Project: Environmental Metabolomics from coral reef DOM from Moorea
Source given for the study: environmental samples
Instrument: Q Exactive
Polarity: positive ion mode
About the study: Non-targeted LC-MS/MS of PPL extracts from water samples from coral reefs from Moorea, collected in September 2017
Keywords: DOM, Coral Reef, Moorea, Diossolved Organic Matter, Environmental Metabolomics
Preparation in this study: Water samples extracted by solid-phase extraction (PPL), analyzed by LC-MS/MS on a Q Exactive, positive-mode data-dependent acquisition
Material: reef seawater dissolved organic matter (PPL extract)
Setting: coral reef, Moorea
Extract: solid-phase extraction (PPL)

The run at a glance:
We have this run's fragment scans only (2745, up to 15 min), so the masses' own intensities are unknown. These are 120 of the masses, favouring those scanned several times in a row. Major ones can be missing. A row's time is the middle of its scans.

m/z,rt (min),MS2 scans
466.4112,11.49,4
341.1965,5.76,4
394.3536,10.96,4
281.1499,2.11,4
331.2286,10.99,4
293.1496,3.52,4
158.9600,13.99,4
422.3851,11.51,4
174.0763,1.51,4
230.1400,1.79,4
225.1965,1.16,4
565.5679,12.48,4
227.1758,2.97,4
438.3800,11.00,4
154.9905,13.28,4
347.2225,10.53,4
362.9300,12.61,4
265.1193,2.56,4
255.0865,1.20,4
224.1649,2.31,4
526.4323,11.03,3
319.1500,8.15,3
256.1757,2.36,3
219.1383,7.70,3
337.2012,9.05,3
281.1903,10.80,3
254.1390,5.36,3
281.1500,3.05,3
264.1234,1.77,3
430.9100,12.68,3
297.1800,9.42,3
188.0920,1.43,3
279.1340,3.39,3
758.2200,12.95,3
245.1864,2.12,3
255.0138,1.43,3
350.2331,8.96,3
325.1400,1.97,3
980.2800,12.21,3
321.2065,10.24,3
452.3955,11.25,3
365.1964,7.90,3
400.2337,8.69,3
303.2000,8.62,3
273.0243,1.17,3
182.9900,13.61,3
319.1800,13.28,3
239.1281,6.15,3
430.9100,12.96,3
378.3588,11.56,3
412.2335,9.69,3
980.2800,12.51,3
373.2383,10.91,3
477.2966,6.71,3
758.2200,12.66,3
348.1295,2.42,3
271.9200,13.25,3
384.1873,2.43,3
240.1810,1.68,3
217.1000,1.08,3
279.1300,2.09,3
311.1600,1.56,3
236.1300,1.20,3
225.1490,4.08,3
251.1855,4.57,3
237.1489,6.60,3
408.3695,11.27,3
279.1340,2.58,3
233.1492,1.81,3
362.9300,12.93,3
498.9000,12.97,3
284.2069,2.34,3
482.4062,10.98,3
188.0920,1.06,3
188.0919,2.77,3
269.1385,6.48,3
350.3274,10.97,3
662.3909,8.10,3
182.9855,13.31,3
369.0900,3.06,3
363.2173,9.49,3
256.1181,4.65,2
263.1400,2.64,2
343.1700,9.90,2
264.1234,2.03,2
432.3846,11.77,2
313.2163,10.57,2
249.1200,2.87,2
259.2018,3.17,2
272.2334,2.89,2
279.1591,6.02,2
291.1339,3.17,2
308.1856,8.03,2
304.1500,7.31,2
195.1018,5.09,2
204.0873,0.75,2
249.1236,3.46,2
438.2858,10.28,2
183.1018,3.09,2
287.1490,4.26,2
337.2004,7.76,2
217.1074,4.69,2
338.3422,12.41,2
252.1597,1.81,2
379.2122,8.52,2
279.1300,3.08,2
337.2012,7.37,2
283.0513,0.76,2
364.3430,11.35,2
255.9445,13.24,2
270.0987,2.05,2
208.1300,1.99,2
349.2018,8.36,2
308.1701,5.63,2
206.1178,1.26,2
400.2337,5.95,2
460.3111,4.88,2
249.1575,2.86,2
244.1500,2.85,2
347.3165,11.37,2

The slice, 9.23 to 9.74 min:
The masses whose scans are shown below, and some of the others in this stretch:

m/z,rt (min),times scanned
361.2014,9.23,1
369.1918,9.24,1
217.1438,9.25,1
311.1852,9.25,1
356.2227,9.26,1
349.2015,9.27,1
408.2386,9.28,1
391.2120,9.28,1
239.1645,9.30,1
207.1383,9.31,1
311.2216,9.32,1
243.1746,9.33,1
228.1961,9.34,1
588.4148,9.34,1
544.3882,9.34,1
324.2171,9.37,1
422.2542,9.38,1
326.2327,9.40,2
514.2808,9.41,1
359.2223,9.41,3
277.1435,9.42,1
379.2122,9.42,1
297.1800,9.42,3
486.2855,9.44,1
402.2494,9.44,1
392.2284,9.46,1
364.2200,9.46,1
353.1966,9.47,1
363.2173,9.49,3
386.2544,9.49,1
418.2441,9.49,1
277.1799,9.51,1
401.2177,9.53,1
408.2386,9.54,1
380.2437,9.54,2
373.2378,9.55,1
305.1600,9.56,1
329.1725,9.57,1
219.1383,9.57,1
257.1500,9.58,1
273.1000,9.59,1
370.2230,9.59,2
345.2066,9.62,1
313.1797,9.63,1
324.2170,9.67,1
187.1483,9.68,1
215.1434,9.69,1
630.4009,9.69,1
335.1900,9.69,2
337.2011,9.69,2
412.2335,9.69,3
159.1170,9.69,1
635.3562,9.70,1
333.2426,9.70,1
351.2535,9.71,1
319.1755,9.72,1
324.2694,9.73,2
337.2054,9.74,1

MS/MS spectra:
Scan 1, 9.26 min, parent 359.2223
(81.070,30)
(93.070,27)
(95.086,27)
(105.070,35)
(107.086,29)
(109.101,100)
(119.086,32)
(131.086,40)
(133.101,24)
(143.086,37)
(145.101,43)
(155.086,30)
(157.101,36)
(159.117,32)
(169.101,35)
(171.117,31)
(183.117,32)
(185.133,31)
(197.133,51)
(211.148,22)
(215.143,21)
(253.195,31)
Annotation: Ion formula C22H31O4+; adduct and structure open.
Peak assignments:
  253.195 C19H25+
  215.143 C15H19O+
  211.148 C16H19+
  197.133 C15H17+
  185.133 C14H17+
  183.117 C14H15+
  171.117 C13H15+
  169.101 C13H13+
  159.117 C12H15+
  157.101 C12H13+
  155.086 C12H11+
  143.086 C11H11+
  133.101 C10H13+
  119.086 C9H11+
  109.101 C8H13+
  107.086 C8H11+
  105.070 C8H9+
  95.086 C7H11+
  93.070 C7H9+
  81.070 C6H9+

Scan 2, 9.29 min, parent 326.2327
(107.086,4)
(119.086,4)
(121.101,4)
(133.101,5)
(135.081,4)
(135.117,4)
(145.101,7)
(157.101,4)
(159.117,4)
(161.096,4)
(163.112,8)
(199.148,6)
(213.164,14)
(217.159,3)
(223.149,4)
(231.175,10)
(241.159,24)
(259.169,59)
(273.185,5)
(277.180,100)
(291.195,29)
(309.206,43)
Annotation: Likely formula C18H28O4 ([M+NH4]+, ion C18H32NO4+).
Peak assignments:
  309.206 C18H29O4+ loss of NH3
  291.195 C18H27O3+ loss of H2O + NH3
  277.180 C17H25O3+
  273.185 C18H25O2+ loss of 2 H2O + NH3
  259.169 C17H23O2+
  241.159 C17H21O+
  231.175 C16H23O+
  213.164 C16H21+
  199.148 C15H19+
  163.112 C11H15O+
  161.096 C11H13O+
  157.101 C12H13+
  133.101 C10H13+
  121.101 C9H13+
  107.086 C8H11+

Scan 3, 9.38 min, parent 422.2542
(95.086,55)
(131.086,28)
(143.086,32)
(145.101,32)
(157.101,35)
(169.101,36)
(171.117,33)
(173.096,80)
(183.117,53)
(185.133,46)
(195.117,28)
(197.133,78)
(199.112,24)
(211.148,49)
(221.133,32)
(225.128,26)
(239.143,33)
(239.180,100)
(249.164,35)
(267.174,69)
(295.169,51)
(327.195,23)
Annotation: Likely formula C23H32O6 ([M+NH4]+, ion C23H36NO6+).
Peak assignments:
  327.195 C21H27O3+
  295.169 C20H23O2+
  239.180 C18H23+
  225.128 C16H17O+
  221.133 C17H17+
  211.148 C16H19+
  199.112 C14H15O+
  197.133 C15H17+
  195.117 C15H15+
  185.133 C14H17+
  183.117 C14H15+
  173.096 C12H13O+
  171.117 C13H15+
  169.101 C13H13+
  157.101 C12H13+
  143.086 C11H11+
  95.086 C7H11+

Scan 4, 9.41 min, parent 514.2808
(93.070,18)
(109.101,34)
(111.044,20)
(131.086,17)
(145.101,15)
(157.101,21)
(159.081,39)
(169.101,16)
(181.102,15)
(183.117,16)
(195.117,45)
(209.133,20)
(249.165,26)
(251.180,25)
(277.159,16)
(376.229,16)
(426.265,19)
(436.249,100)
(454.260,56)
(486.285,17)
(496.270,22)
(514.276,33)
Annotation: Ion formula probably C29H40NO7+.
Peak assignments:
  514.276 C29H40NO7+ precursor
  496.270 C29H38NO6+ loss of H2O
  486.285 C28H40NO6+ loss of CO
  454.260 C27H36NO5+ loss of C2H4O2
  436.249 C27H34NO4+ loss of C2H6O3
  426.265 C26H36NO4+ loss of C3H4O3
  376.229 C25H30NO2+
  277.159 C20H21O+
  251.180 C19H23+
  249.165 C19H21+
  209.133 C16H17+
  195.117 C15H15+
  183.117 C14H15+
  181.102 C14H13+
  169.101 C13H13+
  159.081 C11H11O+
  157.101 C12H13+
  111.044 C6H7O2+
  109.101 C8H13+
  93.070 C7H9+

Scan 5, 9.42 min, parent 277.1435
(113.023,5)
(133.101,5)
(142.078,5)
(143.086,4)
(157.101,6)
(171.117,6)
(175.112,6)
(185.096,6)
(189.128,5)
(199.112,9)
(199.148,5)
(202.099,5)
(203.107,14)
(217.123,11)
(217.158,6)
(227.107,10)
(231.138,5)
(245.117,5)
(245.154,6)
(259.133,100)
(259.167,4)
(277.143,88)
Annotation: Ion formula C16H21O4+; adduct and structure open.
Peak assignments:
  277.143 C16H21O4+ precursor
  259.133 C16H19O3+ loss of H2O
  245.117 C15H17O3+ loss of CH4O
  231.138 C15H19O2+ loss of CH2O2
  227.107 C15H15O2+
  217.123 C14H17O2+ loss of C2H4O2
  203.107 C13H15O2+ loss of C3H6O2
  199.148 C15H19+ loss of CH2O4
  199.112 C14H15O+ loss of C2H6O3
  189.128 C13H17O+ loss of C3H4O3
  185.096 C13H13O+ loss of C3H8O3
  175.112 C12H15O+
  171.117 C13H15+
  157.101 C12H13+
  143.086 C11H11+
  133.101 C10H13+
  113.023 C5H5O3+

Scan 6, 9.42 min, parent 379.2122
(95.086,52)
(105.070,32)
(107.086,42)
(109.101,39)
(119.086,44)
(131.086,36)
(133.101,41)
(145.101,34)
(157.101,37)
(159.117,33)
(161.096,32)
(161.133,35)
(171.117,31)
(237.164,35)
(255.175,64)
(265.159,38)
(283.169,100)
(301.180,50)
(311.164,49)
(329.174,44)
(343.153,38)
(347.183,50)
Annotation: Likely formula C21H30O6 ([M+H]+, ion C21H31O6+).
Peak assignments:
  311.164 C20H23O3+
  301.180 C19H25O3+ loss of C2H6O3
  283.169 C19H23O2+
  265.159 C19H21O+
  255.175 C18H23O+
  237.164 C18H21+
  171.117 C13H15+
  161.133 C12H17+
  161.096 C11H13O+
  159.117 C12H15+
  157.101 C12H13+
  133.101 C10H13+
  119.086 C9H11+
  109.101 C8H13+
  107.086 C8H11+
  105.070 C8H9+
  95.086 C7H11+

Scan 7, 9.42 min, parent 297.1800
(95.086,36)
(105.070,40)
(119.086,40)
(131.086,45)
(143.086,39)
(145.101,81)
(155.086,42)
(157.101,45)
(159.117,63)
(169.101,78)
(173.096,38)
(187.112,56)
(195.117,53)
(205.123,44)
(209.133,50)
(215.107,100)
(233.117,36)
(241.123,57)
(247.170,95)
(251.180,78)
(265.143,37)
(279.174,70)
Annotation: Likely calcium adduct ion: CaC15H31NS+.

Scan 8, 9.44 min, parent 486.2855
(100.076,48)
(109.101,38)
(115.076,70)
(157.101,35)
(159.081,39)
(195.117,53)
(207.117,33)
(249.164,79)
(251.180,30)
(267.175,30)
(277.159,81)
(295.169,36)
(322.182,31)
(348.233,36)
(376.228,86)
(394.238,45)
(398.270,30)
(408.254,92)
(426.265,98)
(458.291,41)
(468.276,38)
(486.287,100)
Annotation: Ion formula C28H40NO6+; adduct and structure open.
Peak assignments:
  486.287 C28H40NO6+ precursor
  468.276 C28H38NO5+ loss of H2O
  458.291 C27H40NO5+ loss of CO
  426.265 C26H36NO4+ loss of C2H4O2
  408.254 C26H34NO3+ loss of C2H6O3
  398.270 C25H36NO3+ loss of C3H4O3
  394.238 C25H32NO3+ loss of C3H8O3
  376.228 C25H30NO2+
  348.233 C24H30NO+
  295.169 C20H23O2+
  277.159 C20H21O+
  267.175 C19H23O+
  251.180 C19H23+
  249.164 C19H21+
  207.117 C16H15+
  195.117 C15H15+
  159.081 C11H11O+
  157.101 C12H13+
  115.076 C6H11O2+
  109.101 C8H13+
  100.076 C5H10NO+

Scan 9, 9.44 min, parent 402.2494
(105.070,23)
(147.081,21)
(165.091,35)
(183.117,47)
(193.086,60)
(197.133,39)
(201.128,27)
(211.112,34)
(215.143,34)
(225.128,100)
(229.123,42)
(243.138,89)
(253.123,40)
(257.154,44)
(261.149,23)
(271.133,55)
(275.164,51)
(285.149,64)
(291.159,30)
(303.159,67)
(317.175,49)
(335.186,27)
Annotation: Likely formula C20H32O7 ([M+NH4]+, ion C20H36NO7+).
Peak assignments:
  335.186 C19H27O5+
  317.175 C19H25O4+
  303.159 C18H23O4+
  291.159 C17H23O4+
  285.149 C18H21O3+
  275.164 C17H23O3+
  271.133 C17H19O3+
  257.154 C17H21O2+
  215.143 C15H19O+
  211.112 C15H15O+
  201.128 C14H17O+
  197.133 C15H17+
  193.086 C11H13O3+
  183.117 C14H15+
  165.091 C10H13O2+
  147.081 C10H11O+
  105.070 C8H9+

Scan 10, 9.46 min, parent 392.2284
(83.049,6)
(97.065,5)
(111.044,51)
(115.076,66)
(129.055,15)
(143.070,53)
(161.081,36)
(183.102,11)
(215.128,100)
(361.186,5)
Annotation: Likely formula C18H30O8 ([M+NH4]+, ion C18H34NO8+).
Peak assignments:
  361.186 C17H29O8+ loss of CH5N
  215.128 C11H19O4+
  183.102 C10H15O3+
  161.081 C7H13O4+
  143.070 C7H11O3+
  129.055 C6H9O3+
  115.076 C6H11O2+
  111.044 C6H7O2+
  97.065 C6H9O+
  83.049 C5H7O+
Chance of each structure for C18H30O8 [M+NH4]+:
  COC(=O)CCCCC(=O)OCCCCOC(=O)CCCCC(=O)OC, p=0.27
  none of these, p=0.73

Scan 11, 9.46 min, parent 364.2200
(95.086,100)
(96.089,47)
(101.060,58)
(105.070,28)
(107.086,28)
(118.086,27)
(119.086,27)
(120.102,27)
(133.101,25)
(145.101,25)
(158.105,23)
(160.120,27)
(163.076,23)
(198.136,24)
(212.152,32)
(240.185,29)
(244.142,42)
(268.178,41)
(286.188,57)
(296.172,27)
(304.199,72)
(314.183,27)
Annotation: Ion formula probably C21H31O5+. What was isolated is the M+1 isotope of that ion.

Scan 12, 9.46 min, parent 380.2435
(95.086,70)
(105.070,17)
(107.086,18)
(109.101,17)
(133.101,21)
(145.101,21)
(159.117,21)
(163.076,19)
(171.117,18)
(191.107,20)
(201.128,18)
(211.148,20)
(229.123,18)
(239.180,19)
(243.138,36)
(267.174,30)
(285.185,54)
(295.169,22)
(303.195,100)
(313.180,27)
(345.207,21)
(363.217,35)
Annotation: Likely formula C21H30O5 ([M+NH4]+, ion C21H34NO5+).
Peak assignments:
  363.217 C21H31O5+ loss of NH3
  345.207 C21H29O4+ loss of H2O + NH3
  313.180 C20H25O3+
  303.195 C19H27O3+ loss of C2H7NO2
  295.169 C20H23O2+
  285.185 C19H25O2+
  267.174 C19H23O+
  239.180 C18H23+
  201.128 C14H17O+
  191.107 C12H15O2+
  171.117 C13H15+
  163.076 C10H11O2+
  159.117 C12H15+
  133.101 C10H13+
  109.101 C8H13+
  107.086 C8H11+
  105.070 C8H9+
  95.086 C7H11+

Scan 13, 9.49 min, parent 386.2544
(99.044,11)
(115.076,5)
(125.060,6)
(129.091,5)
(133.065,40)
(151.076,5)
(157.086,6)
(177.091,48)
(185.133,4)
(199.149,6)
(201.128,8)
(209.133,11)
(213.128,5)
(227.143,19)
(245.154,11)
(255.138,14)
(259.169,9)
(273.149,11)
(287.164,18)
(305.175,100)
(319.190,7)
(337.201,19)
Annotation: Likely formula C20H32O6 ([M+NH4]+, ion C20H36NO6+).
Peak assignments:
  337.201 C19H29O5+
  319.190 C19H27O4+
  305.175 C18H25O4+
  287.164 C18H23O3+
  273.149 C17H21O3+
  259.169 C17H23O2+
  255.138 C17H19O2+
  209.133 C16H17+
  201.128 C14H17O+
  199.149 C15H19+
  185.133 C14H17+
  177.091 C11H13O2+
  157.086 C8H13O3+
  151.076 C9H11O2+
  133.065 C9H9O+
  129.091 C7H13O2+
  125.060 C7H9O2+
  115.076 C6H11O2+
  99.044 C5H7O2+

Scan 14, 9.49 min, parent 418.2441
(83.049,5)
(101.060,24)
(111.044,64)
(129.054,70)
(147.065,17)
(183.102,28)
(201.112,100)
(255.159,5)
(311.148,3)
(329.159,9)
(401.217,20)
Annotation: Ion formula C20H36NO8+; adduct and structure open.
Peak assignments:
  401.217 C20H33O8+ loss of NH3
  329.159 C16H25O7+ loss of C4H11NO
  255.159 C14H23O4+
  201.112 C10H17O4+
  183.102 C10H15O3+
  147.065 C6H11O4+
  129.054 C6H9O3+
  111.044 C6H7O2+
  101.060 C5H9O2+
  83.049 C5H7O+

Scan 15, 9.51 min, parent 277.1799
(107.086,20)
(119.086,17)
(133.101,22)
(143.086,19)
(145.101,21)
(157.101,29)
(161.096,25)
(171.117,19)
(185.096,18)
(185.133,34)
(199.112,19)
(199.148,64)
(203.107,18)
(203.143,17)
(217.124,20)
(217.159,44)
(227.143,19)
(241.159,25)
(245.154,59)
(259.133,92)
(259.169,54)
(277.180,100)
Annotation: Ion formula C17H25O3+; adduct and structure open.
Peak assignments:
  277.180 C17H25O3+ precursor
  259.169 C17H23O2+ loss of H2O
  245.154 C16H21O2+ loss of CH4O
  241.159 C17H21O+ loss of 2 H2O
  227.143 C16H19O+
  217.159 C15H21O+ loss of C2H4O2
  203.143 C14H19O+ loss of C3H6O2
  203.107 C13H15O2+ loss of C4H10O
  199.148 C15H19+ loss of C2H6O3
  199.112 C14H15O+
  185.133 C14H17+ loss of C3H8O3
  171.117 C13H15+
  161.096 C11H13O+
  157.101 C12H13+
  143.086 C11H11+
  133.101 C10H13+
  119.086 C9H11+
  107.086 C8H11+

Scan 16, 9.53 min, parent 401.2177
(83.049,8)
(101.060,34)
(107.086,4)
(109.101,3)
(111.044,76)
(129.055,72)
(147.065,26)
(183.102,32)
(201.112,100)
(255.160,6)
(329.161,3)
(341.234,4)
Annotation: Ion formula C20H33O8+; adduct and structure open. Class: Carboxylic acids and derivatives.
Peak assignments:
  255.160 C14H23O4+
  201.112 C10H17O4+
  183.102 C10H15O3+
  147.065 C6H11O4+
  129.055 C6H9O3+
  111.044 C6H7O2+
  101.060 C5H9O2+
  83.049 C5H7O+

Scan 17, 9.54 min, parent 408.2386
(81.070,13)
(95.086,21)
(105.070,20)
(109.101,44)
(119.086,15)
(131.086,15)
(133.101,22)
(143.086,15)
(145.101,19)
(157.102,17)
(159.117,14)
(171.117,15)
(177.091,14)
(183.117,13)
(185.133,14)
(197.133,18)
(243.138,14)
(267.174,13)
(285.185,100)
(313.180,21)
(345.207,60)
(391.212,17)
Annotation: Likely formula C22H30O6 ([M+NH4]+, ion C22H34NO6+).
Peak assignments:
  391.212 C22H31O6+ loss of NH3
  345.207 C21H29O4+ loss of CH5NO2
  313.180 C20H25O3+
  285.185 C19H25O2+
  267.174 C19H23O+
  243.138 C16H19O2+
  197.133 C15H17+
  185.133 C14H17+
  183.117 C14H15+
  177.091 C11H13O2+
  171.117 C13H15+
  159.117 C12H15+
  157.102 C12H13+
  143.086 C11H11+
  133.101 C10H13+
  119.086 C9H11+
  109.101 C8H13+
  105.070 C8H9+
  95.086 C7H11+
  81.070 C6H9+

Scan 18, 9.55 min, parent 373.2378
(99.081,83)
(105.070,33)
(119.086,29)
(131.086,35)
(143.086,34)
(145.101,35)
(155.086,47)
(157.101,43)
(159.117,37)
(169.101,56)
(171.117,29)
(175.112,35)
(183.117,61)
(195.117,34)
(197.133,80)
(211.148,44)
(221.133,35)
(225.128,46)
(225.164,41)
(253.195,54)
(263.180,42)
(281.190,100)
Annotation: Ion formula C23H33O4+; adduct and structure open.
Peak assignments:
  281.190 C20H25O+ loss of C3H8O3
  263.180 C20H23+
  253.195 C19H25+
  225.164 C17H21+
  225.128 C16H17O+
  211.148 C16H19+
  197.133 C15H17+
  195.117 C15H15+
  183.117 C14H15+
  175.112 C12H15O+
  171.117 C13H15+
  169.101 C13H13+
  159.117 C12H15+
  157.101 C12H13+
  155.086 C12H11+
  143.086 C11H11+
  119.086 C9H11+
  105.070 C8H9+
  99.081 C6H11O+

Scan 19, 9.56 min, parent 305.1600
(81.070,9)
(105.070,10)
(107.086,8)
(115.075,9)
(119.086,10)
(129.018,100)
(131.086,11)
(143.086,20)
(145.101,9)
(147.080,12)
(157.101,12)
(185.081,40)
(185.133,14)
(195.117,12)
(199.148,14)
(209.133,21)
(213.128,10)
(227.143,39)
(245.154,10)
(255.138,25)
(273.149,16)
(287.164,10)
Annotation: Likely formula C14H24O7 ([M+H]+, ion C14H25O7+).
Peak assignments:
  185.081 C9H13O4+
  157.101 C12H13+
  147.080 C10H11O+
  143.086 C11H11+
  129.018 C5H5O4+
  119.086 C9H11+
  115.075 C6H11O2+
  107.086 C8H11+
  105.070 C8H9+
  81.070 C6H9+

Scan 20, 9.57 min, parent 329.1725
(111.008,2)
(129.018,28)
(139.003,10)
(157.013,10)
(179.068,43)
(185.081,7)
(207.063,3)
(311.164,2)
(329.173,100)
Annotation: Likely formula C18H26O4 ([M+Na]+, ion C18H26NaO4+).
Peak assignments:
  329.173 C18H26NaO4+ precursor
  207.063 C9H12NaO4+
  185.081 C9H13O4+
  179.068 C8H12NaO3+
  129.018 C5H5O4+
  111.008 C5H3O3+

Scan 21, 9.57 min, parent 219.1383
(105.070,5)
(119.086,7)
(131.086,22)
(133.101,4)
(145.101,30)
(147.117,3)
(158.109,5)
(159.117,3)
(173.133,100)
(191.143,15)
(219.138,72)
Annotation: Ion formula C14H19O2+; adduct and structure open.
Peak assignments:
  219.138 C14H19O2+ precursor
  191.143 C13H19O+ loss of CO
  173.133 C13H17+ loss of CH2O2
  119.086 C9H11+
  105.070 C8H9+

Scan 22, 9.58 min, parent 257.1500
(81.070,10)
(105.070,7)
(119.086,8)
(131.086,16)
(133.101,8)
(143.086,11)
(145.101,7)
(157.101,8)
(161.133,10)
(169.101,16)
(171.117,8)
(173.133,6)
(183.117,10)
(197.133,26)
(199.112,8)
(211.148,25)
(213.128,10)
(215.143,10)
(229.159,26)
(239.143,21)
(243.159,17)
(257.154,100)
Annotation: Fragments with one fitting formula: 173.133 C13H17+, 161.133 C12H17+, 133.101 C10H13+, 119.086 C9H11+, 105.070 C8H9+, 81.070 C6H9+.

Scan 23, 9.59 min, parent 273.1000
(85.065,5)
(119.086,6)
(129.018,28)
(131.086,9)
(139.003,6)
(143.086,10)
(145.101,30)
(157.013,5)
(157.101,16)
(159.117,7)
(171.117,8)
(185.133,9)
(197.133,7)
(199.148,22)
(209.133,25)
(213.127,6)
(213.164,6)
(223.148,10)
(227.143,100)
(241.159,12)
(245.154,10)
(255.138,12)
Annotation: Fragments with one fitting formula: 157.101 C12H13+, 143.086 C11H11+, 119.086 C9H11+, 85.065 C5H9O+.

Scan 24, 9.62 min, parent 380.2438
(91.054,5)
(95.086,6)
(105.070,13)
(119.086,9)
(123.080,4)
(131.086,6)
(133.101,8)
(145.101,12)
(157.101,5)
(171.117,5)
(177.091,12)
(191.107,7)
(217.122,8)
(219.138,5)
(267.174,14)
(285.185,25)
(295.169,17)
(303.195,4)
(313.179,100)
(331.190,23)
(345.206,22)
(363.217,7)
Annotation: Ion formula C21H34NO5+; adduct and structure open.
Peak assignments:
  363.217 C21H31O5+ loss of NH3
  345.206 C21H29O4+ loss of H2O + NH3
  331.190 C20H27O4+
  313.179 C20H25O3+
  303.195 C19H27O3+ loss of C2H7NO2
  295.169 C20H23O2+
  285.185 C19H25O2+
  267.174 C19H23O+
  219.138 C14H19O2+
  217.122 C14H17O2+
  191.107 C12H15O2+
  177.091 C11H13O2+
  171.117 C13H15+
  157.101 C12H13+
  133.101 C10H13+
  123.080 C8H11O+
  119.086 C9H11+
  105.070 C8H9+
  95.086 C7H11+
  91.054 C7H7+

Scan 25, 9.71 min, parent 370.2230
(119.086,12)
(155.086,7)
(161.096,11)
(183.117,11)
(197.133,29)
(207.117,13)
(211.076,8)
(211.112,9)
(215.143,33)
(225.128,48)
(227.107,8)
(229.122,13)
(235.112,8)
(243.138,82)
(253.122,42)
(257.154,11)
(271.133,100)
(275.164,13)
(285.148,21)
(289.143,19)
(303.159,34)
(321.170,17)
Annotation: Likely formula C19H28O6 ([M+NH4]+, ion C19H32NO6+).
Peak assignments:
  321.170 C18H25O5+
  303.159 C18H23O4+
  289.143 C17H21O4+
  285.148 C18H21O3+
  275.164 C17H23O3+
  271.133 C17H19O3+
  257.154 C17H21O2+
  253.122 C17H17O2+
  243.138 C16H19O2+
  225.128 C16H17O+
  207.117 C16H15+
  197.133 C15H17+
  183.117 C14H15+
  161.096 C11H13O+
  155.086 C12H11+
  119.086 C9H11+

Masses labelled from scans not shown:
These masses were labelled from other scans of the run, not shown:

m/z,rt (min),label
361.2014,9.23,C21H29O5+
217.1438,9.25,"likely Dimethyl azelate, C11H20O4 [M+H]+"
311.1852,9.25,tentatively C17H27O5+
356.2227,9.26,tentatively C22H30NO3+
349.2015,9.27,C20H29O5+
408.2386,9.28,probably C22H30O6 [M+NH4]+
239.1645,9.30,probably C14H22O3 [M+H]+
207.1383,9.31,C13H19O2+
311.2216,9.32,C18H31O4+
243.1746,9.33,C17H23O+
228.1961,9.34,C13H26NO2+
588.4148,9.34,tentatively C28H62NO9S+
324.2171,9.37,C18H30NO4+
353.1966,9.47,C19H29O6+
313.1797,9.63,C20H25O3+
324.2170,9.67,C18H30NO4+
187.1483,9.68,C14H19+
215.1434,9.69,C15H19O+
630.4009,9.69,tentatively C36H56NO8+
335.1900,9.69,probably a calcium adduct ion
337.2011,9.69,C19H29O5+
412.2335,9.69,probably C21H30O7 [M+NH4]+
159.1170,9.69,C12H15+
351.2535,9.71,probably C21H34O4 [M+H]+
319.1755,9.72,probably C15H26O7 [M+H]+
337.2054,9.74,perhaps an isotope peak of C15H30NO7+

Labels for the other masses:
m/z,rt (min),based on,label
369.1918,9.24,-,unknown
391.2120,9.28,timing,probably [M+H]+ of the molecule that gives 408.2386 (C22H30O6)
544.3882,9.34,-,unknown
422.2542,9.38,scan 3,probably C23H32O6 [M+NH4]+
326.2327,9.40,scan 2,probably C18H28O4 [M+NH4]+
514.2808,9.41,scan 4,tentatively C29H40NO7+
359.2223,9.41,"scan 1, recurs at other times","C22H31O4+ (perhaps background, or a peak's tail)"
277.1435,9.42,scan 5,C16H21O4+
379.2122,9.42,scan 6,probably C21H30O6 [M+H]+
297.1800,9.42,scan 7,probably a calcium adduct ion
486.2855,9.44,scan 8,C28H40NO6+
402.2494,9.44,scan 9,probably C20H32O7 [M+NH4]+
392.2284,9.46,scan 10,probably C18H30O8 [M+NH4]+
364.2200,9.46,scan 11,perhaps an isotope peak of C21H31O5+
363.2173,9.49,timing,probably [M+H]+ of the molecule that gives 380.2437 (C21H30O5)
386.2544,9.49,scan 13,probably C20H32O6 [M+NH4]+
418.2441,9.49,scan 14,C20H36NO8+
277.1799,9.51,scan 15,C17H25O3+
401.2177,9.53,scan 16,C20H33O8+
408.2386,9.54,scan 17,probably C22H30O6 [M+NH4]+
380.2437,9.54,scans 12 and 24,probably C21H30O5 [M+NH4]+
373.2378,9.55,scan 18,C23H33O4+
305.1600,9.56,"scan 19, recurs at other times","probably C14H24O7 [M+H]+ (perhaps background, or a peak's tail)"
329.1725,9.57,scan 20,probably C18H26O4 [M+Na]+
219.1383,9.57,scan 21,C14H19O2+
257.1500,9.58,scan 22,unknown
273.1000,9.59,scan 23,unknown
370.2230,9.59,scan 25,probably C19H28O6 [M+NH4]+
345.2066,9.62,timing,probably [M+H-H2O]+ of the molecule that gives 380.2437 (C21H30O5)
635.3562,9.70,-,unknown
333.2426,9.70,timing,probably [M+H-H2O]+ of the molecule that gives 351.2535 (C21H34O4)
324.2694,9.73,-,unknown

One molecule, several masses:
- At 9.28 min, 2 masses probably come from one molecule, C22H30O6: 408.2386 [M+NH4]+ and 391.2120 [M+H]+.
- At 9.54 min, 3 masses probably come from one molecule, C21H30O5: 380.2437 [M+NH4]+, 363.2173 [M+H]+ and 345.2066 [M+H-H2O]+.
- At 9.71 min, 2 masses probably come from one molecule, C21H34O4: 351.2535 [M+H]+ and 333.2426 [M+H-H2O]+.